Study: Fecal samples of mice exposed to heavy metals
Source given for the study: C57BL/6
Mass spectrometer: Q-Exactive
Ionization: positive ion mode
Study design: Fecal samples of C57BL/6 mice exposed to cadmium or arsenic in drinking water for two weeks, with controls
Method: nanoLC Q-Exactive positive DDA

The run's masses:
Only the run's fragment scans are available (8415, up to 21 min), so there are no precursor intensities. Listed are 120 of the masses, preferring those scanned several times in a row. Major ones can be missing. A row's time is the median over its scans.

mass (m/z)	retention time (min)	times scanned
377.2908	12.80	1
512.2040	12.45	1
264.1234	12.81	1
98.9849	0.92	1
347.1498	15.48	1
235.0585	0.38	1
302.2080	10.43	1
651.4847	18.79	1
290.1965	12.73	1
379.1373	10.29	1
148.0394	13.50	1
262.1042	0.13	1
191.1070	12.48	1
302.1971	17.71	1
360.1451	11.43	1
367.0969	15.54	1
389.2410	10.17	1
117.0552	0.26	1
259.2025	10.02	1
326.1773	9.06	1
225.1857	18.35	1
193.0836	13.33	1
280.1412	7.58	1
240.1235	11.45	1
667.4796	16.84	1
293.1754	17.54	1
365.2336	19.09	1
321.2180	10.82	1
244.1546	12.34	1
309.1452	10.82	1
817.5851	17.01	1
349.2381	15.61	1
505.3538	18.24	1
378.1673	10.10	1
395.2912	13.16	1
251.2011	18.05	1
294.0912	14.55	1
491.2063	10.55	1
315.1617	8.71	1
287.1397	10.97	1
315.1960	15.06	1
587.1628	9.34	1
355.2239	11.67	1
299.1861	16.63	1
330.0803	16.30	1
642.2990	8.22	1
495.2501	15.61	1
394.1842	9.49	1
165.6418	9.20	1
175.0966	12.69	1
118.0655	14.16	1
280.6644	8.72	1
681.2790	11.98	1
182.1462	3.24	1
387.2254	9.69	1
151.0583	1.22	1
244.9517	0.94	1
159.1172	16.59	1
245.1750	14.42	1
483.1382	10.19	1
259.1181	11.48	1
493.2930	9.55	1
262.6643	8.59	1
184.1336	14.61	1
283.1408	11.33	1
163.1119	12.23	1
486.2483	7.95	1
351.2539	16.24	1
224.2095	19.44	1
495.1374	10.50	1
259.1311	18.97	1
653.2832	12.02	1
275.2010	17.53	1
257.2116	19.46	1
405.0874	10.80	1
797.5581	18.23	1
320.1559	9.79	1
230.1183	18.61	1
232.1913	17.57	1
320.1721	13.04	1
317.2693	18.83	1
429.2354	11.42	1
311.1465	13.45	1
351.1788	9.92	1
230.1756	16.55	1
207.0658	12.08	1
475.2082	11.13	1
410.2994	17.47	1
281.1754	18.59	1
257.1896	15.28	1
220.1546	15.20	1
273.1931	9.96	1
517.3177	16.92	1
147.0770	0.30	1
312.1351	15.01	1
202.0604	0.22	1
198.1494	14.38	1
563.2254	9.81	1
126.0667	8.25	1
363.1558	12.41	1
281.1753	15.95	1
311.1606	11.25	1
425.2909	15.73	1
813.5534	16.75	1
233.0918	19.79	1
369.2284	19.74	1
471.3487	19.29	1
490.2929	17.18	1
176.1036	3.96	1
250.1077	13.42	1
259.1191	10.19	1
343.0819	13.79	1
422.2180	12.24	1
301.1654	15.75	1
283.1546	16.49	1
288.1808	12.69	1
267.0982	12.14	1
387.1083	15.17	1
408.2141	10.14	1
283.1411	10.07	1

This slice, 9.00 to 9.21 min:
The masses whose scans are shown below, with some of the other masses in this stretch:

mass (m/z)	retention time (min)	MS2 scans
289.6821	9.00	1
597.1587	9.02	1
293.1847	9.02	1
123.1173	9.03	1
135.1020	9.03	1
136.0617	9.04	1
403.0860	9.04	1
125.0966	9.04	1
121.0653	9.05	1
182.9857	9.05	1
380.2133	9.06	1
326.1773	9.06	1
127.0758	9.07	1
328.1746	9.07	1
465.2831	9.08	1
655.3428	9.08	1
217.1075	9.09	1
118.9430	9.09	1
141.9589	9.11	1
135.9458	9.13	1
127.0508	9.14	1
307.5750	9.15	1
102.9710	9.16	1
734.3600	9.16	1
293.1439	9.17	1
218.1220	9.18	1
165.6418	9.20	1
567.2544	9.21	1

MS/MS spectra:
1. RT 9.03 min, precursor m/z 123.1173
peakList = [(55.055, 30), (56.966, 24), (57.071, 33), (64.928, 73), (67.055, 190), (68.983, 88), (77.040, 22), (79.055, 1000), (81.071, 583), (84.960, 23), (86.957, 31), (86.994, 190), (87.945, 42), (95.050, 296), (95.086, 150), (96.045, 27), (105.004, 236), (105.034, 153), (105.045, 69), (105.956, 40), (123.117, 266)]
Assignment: The ion is C9H15+. A better scan would help confirm this. Estimated probability 0.98.
Peaks:
- m/z 123.117 C9H15+ precursor
- m/z 95.086 C7H11+ loss of C2H4
- m/z 81.071 C6H9+ loss of C3H6
- m/z 79.055 C6H7+ loss of C3H8
- m/z 67.055 C5H7+ loss of C4H8

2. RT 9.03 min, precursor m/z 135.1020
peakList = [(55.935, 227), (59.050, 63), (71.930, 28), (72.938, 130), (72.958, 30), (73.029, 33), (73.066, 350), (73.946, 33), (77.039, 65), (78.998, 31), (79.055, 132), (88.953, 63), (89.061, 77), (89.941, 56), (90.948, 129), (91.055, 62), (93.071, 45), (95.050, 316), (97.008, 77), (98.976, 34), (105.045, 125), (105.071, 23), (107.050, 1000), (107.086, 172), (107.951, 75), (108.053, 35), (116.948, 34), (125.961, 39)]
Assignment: C6H15O3+; most likely C6H14O3 as [M+H]+. No structure assigned. Some main peaks are unassigned, so the spectrum may be mixed.

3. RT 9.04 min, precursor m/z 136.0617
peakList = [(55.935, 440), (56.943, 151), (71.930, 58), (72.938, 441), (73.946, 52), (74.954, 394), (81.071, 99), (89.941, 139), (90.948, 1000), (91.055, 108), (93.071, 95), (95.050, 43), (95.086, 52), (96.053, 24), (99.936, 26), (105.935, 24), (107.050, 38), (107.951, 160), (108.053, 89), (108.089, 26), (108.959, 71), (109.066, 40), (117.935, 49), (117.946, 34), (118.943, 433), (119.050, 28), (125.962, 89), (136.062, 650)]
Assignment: Ion formula probably C5H6N5+. Some main peaks are unassigned, so the spectrum may be mixed.

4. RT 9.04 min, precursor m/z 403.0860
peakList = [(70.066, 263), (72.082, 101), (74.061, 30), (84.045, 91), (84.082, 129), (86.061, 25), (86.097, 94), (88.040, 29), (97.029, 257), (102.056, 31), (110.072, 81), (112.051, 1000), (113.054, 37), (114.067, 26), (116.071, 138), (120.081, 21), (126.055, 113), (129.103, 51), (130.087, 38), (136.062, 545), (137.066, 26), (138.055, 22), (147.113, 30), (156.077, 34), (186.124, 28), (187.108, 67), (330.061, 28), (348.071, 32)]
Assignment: Small ions: 136.062 C5H6N5+, 129.103 C6H13N2O+, 126.055 C6H8NO2+, 116.071 C5H10NO2+, 112.051 C4H6N3O+, 110.072 C5H8N3+, 97.029 C5H5O2+, 86.097 C5H12N+, 84.082 C5H10N+, 84.045 C4H6NO+, 72.082 C4H10N+, 70.066 C4H8N+. No formula scored well. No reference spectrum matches.

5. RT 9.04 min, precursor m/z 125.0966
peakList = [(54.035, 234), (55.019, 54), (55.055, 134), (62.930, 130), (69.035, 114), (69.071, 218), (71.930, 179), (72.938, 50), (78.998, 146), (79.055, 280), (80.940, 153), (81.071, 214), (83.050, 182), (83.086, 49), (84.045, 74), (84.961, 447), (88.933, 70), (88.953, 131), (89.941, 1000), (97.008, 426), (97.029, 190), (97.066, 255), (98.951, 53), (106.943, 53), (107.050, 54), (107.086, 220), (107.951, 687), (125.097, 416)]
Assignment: Ion formula probably C8H13O+. Some main peaks are unassigned, so the spectrum may be mixed.

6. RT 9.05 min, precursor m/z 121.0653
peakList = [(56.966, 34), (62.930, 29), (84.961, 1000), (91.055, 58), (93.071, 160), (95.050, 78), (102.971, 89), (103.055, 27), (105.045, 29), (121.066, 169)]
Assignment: The ion is C8H9O+. A better scan would help confirm this. Some main peaks are unassigned, so the spectrum may be mixed.

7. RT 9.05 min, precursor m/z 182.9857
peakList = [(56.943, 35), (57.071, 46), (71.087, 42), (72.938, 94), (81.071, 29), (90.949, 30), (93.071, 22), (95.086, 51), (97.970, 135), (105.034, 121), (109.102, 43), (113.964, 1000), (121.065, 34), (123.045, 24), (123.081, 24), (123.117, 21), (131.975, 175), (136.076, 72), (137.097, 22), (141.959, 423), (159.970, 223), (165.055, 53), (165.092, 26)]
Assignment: Likely inorganic or metal-containing ion. Estimated probability 0.80.

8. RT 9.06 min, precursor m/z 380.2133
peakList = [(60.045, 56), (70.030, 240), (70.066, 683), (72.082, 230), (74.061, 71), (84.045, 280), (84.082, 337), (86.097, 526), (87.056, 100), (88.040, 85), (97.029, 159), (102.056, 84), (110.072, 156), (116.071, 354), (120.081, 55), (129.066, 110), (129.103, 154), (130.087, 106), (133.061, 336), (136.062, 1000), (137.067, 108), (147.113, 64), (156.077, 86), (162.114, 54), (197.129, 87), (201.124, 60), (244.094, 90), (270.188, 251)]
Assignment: Small ions: 162.114 C7H16NO3+, 156.077 C6H10N3O2+, 147.113 C6H15N2O2+, 136.062 C5H6N5+, 130.087 C6H12NO2+, 129.103 C6H13N2O+, 129.066 C5H9N2O2+, 120.081 C8H10N+, 116.071 C5H10NO2+, 110.072 C5H8N3+, 102.056 C4H8NO2+, 97.029 C5H5O2+, 88.040 C3H6NO2+, 87.056 C3H7N2O+, 86.097 C5H12N+, 84.082 C5H10N+, 84.045 C4H6NO+, 74.061 C3H8NO+, 72.082 C4H10N+, 70.066 C4H8N+, 70.030 C3H4NO+, 60.045 C2H6NO+. No formula scored well. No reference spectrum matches.

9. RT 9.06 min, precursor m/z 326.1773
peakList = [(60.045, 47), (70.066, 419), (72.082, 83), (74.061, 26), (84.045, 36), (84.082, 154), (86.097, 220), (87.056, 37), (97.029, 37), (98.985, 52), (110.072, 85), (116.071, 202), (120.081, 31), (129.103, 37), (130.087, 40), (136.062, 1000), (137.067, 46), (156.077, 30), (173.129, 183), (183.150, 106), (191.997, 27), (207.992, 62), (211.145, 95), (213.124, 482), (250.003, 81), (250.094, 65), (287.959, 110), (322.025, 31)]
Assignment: Small ions: 136.062 C5H6N5+, 116.071 C5H10NO2+, 110.072 C5H8N3+, 86.097 C5H12N+, 84.082 C5H10N+, 72.082 C4H10N+, 70.066 C4H8N+. No formula scored well. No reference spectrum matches.

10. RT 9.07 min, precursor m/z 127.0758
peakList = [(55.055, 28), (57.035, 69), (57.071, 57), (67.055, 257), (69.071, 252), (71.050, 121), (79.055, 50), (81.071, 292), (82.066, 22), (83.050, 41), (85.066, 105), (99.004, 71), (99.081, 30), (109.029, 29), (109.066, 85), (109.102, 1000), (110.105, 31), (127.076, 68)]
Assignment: C7H11O2+; most likely C7H10O2 as [M+H]+. No structure assigned. Estimated probability 0.88.
Peaks:
- m/z 127.076 C7H11O2+ precursor
- m/z 109.066 C7H9O+ loss of H2O
- m/z 85.066 C5H9O+ loss of C2H2O
- m/z 83.050 C5H7O+ loss of C2H4O
- m/z 81.071 C6H9+ loss of CH2O2
- m/z 79.055 C6H7+ loss of CH4O2
- m/z 71.050 C4H7O+ loss of C3H4O
- m/z 69.071 C5H9+ loss of C2H2O2
- m/z 67.055 C5H7+ loss of C2H4O2
- m/z 57.071 C4H9+ loss of C3H2O2
- m/z 57.035 C3H5O+ loss of C4H6O

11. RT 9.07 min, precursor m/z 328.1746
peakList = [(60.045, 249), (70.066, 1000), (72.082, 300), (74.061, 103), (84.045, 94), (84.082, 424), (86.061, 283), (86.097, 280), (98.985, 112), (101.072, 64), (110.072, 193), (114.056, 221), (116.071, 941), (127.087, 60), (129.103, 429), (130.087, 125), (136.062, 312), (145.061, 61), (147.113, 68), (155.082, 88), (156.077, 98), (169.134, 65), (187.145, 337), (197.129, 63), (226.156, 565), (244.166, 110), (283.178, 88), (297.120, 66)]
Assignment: Small ions: 156.077 C6H10N3O2+, 155.082 C7H11N2O2+, 147.113 C6H15N2O2+, 136.062 C5H6N5+, 130.087 C6H12NO2+, 129.103 C6H13N2O+, 127.087 C6H11N2O+, 116.071 C5H10NO2+, 114.056 C5H8NO2+, 110.072 C5H8N3+, 101.072 C4H9N2O+, 86.097 C5H12N+, 86.061 C4H8NO+, 84.082 C5H10N+, 84.045 C4H6NO+, 74.061 C3H8NO+, 72.082 C4H10N+, 70.066 C4H8N+. No formula scored well. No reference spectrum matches.

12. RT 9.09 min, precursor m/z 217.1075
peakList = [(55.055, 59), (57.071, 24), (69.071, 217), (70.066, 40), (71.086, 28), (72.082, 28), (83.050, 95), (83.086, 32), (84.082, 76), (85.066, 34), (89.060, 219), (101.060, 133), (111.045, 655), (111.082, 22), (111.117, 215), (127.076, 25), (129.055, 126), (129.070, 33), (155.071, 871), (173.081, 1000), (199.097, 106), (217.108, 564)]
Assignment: Tentatively Lactone G (AA-DEG), O=C1CCCCC(=O)OCCOCCO1 (C10H16O5, [M+H]+). Estimated probability 0.61.
Peaks:
- m/z 217.108 C10H17O5+ precursor
- m/z 199.097 C10H15O4+ loss of H2O
- m/z 173.081 C8H13O4+ loss of C2H4O
- m/z 155.071 C8H11O3+ loss of C2H6O2
- m/z 129.055 C6H9O3+ loss of C4H8O2
- m/z 111.117 C8H15+
- m/z 111.045 C6H7O2+
- m/z 101.060 C5H9O2+
- m/z 89.060 C4H9O2+
- m/z 83.050 C5H7O+
- m/z 69.071 C5H9+
- m/z 55.055 C4H7+
Chance of each structure for C10H16O5 [M+H]+:
- Lactone G (AA-DEG), O=C1CCCCC(=O)OCCOCCO1, p=0.61
- not listed, p=0.39

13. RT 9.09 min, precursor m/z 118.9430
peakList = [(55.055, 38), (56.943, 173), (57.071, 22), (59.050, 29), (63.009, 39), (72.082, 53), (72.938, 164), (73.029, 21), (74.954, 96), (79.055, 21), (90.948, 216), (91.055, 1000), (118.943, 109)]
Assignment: Reads as iron adduct ion (FeCH3O3+). Estimated probability 0.97.

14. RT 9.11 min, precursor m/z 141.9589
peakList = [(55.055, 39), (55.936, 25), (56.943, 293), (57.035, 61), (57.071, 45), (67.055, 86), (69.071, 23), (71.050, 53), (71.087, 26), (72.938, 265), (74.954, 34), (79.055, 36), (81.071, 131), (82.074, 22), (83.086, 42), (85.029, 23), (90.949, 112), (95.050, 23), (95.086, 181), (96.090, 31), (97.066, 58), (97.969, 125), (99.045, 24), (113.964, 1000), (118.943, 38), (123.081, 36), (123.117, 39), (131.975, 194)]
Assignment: Reads as iron adduct ion (FeC3H4NO2+). Estimated probability 0.97.

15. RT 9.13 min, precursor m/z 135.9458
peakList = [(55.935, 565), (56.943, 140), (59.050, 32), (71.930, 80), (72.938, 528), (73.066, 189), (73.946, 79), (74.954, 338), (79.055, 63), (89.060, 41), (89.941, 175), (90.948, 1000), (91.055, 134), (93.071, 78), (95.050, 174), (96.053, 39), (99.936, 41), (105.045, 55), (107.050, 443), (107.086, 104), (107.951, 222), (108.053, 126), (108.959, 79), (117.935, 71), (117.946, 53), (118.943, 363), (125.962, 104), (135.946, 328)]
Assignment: Likely inorganic or metal-containing ion. Estimated probability 0.80.

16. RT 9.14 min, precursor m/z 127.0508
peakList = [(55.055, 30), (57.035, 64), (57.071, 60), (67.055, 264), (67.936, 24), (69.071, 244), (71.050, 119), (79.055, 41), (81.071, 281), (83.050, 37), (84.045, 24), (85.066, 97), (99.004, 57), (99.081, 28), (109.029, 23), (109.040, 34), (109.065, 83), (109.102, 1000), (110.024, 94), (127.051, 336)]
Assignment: C5H7N2O2+; most likely C5H6N2O2 as [M+H]+. No structure assigned. Some main peaks are unassigned, so the spectrum may be mixed.

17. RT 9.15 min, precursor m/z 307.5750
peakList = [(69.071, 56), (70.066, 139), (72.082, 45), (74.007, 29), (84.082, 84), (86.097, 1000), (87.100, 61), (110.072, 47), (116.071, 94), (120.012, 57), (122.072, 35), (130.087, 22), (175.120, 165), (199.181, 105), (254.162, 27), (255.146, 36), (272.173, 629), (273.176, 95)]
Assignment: Small ions: 86.097 C5H12N+, 84.082 C5H10N+, 70.066 C4H8N+, 69.071 C5H9+. No formula scored well. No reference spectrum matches.

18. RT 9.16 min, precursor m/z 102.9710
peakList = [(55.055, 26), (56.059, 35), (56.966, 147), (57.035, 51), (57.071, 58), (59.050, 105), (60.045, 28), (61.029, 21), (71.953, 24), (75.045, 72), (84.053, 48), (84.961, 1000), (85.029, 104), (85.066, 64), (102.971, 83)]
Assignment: Precursor loses H2O to 84.961, CH2O2 to 56.966. No formula scored well. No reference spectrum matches.

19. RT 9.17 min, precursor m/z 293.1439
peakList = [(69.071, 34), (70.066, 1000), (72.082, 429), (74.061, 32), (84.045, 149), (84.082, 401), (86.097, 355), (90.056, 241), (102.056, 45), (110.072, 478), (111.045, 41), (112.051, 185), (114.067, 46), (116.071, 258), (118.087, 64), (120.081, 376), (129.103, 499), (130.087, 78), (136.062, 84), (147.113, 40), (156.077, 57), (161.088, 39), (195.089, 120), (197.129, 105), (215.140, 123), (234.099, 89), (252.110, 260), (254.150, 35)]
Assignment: Small ions: 136.062 C5H6N5+, 129.103 C6H13N2O+, 120.081 C8H10N+, 112.051 C4H6N3O+, 110.072 C5H8N3+, 90.056 C3H8NO2+, 86.097 C5H12N+, 84.082 C5H10N+, 84.045 C4H6NO+, 72.082 C4H10N+, 70.066 C4H8N+. Tentative formulas, best first: C14H21N4OS+, score 0.20. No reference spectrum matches.

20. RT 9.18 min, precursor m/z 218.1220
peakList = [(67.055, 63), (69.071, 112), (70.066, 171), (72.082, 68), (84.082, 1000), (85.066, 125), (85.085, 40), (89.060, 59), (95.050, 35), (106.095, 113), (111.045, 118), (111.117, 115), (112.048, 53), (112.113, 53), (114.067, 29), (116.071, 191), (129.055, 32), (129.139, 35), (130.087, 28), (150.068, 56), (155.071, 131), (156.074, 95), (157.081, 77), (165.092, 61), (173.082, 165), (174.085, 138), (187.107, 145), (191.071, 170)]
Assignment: Small ions: 116.071 C5H10NO2+, 112.113 C7H14N+, 111.117 C8H15+, 89.060 C4H9O2+, 85.066 C5H9O+, 84.082 C5H10N+, 72.082 C4H10N+, 70.066 C4H8N+, 69.071 C5H9+, 67.055 C5H7+. Tentative formulas, best first: C10H20NO2S+, score 0.37. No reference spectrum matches.

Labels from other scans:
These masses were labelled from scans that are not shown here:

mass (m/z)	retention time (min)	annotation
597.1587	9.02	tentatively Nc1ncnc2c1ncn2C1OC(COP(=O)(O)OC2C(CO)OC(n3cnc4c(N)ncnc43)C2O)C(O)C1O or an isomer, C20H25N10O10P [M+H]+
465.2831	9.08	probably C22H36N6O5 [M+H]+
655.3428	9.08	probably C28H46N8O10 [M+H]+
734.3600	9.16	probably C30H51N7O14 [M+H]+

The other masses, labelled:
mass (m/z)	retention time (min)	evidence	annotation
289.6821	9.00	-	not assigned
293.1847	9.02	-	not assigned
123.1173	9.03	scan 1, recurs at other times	probably C9H15+ (perhaps background, or a peak's tail)
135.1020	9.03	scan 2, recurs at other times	probably C6H14O3 [M+H]+ (the spectrum may be mixed) (perhaps background, or a peak's tail)
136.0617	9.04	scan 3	tentatively C5H6N5+ (the spectrum may be mixed)
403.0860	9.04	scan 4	not assigned
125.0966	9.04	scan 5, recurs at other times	tentatively C8H13O+ (the spectrum may be mixed) (perhaps background, or a peak's tail)
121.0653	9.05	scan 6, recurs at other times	probably C8H9O+ (the spectrum may be mixed) (perhaps background, or a peak's tail)
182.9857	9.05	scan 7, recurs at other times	probably an inorganic or metal-containing ion (perhaps background, or a peak's tail)
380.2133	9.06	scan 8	not assigned
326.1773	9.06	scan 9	not assigned
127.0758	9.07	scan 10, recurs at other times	probably C7H10O2 [M+H]+ (perhaps background, or a peak's tail)
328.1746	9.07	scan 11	not assigned
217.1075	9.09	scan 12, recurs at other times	tentatively Lactone G (AA-DEG), C10H16O5 [M+H]+, usually a lab contaminant (perhaps background, or a peak's tail)
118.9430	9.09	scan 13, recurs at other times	probably an iron adduct ion (perhaps background, or a peak's tail)
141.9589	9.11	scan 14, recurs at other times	probably an iron adduct ion (perhaps background, or a peak's tail)
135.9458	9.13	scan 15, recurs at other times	probably an inorganic or metal-containing ion (perhaps background, or a peak's tail)
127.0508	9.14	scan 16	probably C5H6N2O2 [M+H]+ (the spectrum may be mixed)
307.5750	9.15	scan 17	not assigned
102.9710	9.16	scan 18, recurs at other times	not assigned (perhaps background, or a peak's tail)
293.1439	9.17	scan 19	not assigned
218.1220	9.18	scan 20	not assigned
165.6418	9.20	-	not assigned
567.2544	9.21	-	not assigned